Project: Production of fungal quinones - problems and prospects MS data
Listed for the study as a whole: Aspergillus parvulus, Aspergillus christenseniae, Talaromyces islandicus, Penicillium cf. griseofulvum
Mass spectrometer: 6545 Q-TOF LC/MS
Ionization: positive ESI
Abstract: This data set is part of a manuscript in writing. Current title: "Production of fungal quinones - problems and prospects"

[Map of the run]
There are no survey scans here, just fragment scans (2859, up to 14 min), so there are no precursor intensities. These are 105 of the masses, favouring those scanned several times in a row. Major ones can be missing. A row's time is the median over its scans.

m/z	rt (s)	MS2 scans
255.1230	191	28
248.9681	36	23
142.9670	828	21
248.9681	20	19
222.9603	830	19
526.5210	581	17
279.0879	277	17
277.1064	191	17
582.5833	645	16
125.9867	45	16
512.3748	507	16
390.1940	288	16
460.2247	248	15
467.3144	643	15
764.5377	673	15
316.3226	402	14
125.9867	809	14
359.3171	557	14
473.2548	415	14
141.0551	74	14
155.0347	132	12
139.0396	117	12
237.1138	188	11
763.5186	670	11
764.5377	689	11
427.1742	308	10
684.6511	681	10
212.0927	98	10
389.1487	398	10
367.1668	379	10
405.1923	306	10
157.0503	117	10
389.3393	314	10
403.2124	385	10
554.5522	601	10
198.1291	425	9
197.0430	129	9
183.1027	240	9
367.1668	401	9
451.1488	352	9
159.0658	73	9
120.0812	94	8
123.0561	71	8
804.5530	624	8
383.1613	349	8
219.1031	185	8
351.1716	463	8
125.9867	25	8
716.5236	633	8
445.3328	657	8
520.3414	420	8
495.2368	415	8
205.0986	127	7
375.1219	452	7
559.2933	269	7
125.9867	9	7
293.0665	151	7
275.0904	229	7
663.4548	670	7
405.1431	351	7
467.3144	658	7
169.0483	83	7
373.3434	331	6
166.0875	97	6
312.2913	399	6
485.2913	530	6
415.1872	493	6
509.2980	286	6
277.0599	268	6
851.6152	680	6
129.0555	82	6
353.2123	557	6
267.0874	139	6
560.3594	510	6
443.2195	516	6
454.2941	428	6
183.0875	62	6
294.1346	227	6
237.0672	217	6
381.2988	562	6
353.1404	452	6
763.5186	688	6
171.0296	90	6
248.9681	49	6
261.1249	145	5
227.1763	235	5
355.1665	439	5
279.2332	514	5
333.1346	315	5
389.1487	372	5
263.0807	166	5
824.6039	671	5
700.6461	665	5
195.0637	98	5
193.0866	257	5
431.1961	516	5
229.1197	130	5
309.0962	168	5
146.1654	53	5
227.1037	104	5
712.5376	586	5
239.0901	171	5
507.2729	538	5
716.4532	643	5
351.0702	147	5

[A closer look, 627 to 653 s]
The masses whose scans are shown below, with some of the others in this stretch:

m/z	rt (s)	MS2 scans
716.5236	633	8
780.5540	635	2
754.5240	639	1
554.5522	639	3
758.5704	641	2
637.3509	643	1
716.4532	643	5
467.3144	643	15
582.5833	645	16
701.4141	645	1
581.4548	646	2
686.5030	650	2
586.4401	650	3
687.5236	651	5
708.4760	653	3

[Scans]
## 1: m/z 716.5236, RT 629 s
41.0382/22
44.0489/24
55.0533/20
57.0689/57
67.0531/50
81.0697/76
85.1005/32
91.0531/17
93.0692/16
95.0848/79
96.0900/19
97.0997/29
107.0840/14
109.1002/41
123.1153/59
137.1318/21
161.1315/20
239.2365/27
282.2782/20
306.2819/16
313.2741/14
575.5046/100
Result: PE 34:2, C39H74NO8P, [M+H]+; phosphatidylethanolamine by its class-specific fragments. Only the total of carbons and double bonds is known.
Fragment ions: 41.0382 = C3H5+ | 44.0489 = C2H6N+ | 55.0533 = C4H7+ | 57.0689 = C4H9+ | 67.0531 = C5H7+ | 81.0697 = C6H9+ | 85.1005 = C6H13+ | 91.0531 = C7H7+ | 93.0692 = C7H9+ | 95.0848 = C7H11+ | 97.0997 = C7H13+ | 107.0840 = C8H11+ | 109.1002 = C8H13+ | 123.1153 = C9H15+ | 137.1318 = C10H17+ | 161.1315 = C12H17+ | 239.2365 = C16H31O+ | 282.2782 = C18H36NO+ | 313.2741 = C19H37O3+ | 575.5046 = C37H67O4+

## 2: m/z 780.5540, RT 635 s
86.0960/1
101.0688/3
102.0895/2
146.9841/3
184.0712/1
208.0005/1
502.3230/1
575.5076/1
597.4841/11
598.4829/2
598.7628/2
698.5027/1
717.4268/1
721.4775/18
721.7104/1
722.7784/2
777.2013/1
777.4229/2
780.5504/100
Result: Ion formula probably C42H80NNaO8P+. (p = 0.74). Class: Glycerophospholipids. This scan alone may not settle the call.
Fragment ions: 86.0960 = C5H12N+ | 146.9841 = C4H4O4P+ | 502.3230 = C24H50NNaO6P+ | 698.5027 = C37H74NNaO7P+ | 721.4775 = C39H71NaO8P+ | 780.5504 = C42H80NNaO8P+ (precursor)

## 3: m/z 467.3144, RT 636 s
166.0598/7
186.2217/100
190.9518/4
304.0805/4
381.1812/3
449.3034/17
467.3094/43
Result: Unknown.

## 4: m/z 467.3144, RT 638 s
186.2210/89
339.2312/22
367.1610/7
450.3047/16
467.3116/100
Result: Ranked ion formulas (unconfirmed): C25H43N2O6+ 0.11.

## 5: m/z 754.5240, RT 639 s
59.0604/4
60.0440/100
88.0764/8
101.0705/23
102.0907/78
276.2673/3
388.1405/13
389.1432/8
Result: Small ions: 101.0705 C4H9N2O+, 88.0764 C4H10NO+, 60.0440 C2H6NO+.

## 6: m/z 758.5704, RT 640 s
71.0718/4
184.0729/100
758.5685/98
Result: phosphatidylcholine; PC 34:2; C42H80NO8P; [M+H]+. Sum composition; the individual chains are not resolved.
Fragment ions: 184.0729 = C5H15NO4P+ | 758.5685 = C42H81NO8P+ (precursor)

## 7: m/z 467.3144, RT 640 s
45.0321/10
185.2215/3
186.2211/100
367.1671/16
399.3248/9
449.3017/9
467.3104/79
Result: Small ions: 45.0321 C2H5O+.

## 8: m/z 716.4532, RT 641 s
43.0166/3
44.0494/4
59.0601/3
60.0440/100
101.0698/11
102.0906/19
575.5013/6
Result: Small ions: 101.0698 C4H9N2O+, 60.0440 C2H6NO+.

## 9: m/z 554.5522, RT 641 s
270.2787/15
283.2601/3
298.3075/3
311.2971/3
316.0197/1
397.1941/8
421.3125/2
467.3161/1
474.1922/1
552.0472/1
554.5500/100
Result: Ion formula C35H72NO3+; adduct and structure open. This scan alone may not settle the call. (p = 0.97).
Fragment ions: 270.2787 = C17H36NO+ | 283.2601 = C18H35O2+ | 298.3075 = C19H40NO+ | 554.5500 = C35H72NO3+ (precursor)

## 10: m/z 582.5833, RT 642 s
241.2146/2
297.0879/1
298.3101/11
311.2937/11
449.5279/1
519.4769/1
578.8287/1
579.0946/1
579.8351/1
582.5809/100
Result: Ion formula probably C37H76NO3+. (p = 0.65).
Fragment ions: 241.2146 = C15H29O2+ | 298.3101 = C19H40NO+ | 311.2937 = C20H39O2+ | 582.5809 = C37H76NO3+ (precursor)

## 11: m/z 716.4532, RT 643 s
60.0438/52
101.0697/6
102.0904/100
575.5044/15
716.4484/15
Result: Small ions: 101.0697 C4H9N2O+, 60.0438 C2H6NO+.

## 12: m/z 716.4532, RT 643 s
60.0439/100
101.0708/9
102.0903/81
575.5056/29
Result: Small ions: 101.0708 C4H9N2O+, 60.0439 C2H6NO+.

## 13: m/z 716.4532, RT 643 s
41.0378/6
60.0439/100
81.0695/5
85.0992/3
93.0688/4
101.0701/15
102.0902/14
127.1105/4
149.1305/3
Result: Small ions: 101.0701 C4H9N2O+, 60.0439 C2H6NO+, 41.0378 C3H5+.

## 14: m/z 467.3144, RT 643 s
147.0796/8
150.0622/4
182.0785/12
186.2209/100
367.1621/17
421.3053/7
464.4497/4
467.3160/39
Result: Ranked ion formulas (unconfirmed): C25H43N2O6+ 0.68. Top candidate: [M+H]+ of C25H42N2O6. Assuming C25H43N2O6+: assigned product ions: 421.3053 C24H41N2O4+, 186.2209 C12H28N+, 147.0796 C10H11O+.

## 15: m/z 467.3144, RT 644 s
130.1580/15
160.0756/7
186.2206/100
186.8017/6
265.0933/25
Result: Ranked ion formulas (unconfirmed): C25H43N2O6+ 0.15. Small ions: 130.1580 C8H20N+.

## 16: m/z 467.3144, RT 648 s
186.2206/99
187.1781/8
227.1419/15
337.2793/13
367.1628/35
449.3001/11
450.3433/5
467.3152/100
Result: Ion formula C28H44NaO4+; adduct and structure open. This ion alone may not settle the call. Some main peaks are unassigned, so the spectrum may be mixed.

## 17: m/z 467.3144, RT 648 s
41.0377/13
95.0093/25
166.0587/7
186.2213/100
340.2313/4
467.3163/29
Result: Ion formula C28H44NaO4+; adduct and structure open. This ion alone may not settle the call. Some main peaks are unassigned, so the spectrum may be mixed.

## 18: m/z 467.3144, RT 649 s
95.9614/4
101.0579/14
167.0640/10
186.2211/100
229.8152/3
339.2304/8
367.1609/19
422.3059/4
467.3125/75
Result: Ion formula C28H44NaO4+; adduct and structure open. This ion alone may not settle the call. Some main peaks are unassigned, so the spectrum may be mixed.

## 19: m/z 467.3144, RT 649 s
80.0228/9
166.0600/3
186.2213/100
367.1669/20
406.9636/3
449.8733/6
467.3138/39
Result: Ion formula C28H44NaO4+; adduct and structure open. This ion alone may not settle the call. Some main peaks are unassigned, so the spectrum may be mixed.

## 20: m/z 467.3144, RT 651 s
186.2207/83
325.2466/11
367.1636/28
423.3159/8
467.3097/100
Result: Ion formula C28H44NaO4+; adduct and structure open. This ion alone may not settle the call.

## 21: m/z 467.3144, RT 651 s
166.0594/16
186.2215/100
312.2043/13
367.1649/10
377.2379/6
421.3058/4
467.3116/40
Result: Ion formula C28H44NaO4+; adduct and structure open. This ion alone may not settle the call. Some main peaks are unassigned, so the spectrum may be mixed.

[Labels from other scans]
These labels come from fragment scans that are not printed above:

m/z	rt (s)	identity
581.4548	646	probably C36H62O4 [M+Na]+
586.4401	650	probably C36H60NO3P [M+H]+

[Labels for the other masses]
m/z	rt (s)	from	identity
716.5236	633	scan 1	PE 34:2, C39H74NO8P [M+H]+
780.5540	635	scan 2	tentatively C42H80NNaO8P+
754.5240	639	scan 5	unlabelled
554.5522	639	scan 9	probably C35H72NO3+
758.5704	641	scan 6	PC 34:2, C42H80NO8P [M+H]+
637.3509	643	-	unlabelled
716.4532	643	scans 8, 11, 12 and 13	unlabelled
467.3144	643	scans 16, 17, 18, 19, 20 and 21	probably C28H44NaO4+ (the spectrum may be mixed)
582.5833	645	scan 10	tentatively C37H76NO3+
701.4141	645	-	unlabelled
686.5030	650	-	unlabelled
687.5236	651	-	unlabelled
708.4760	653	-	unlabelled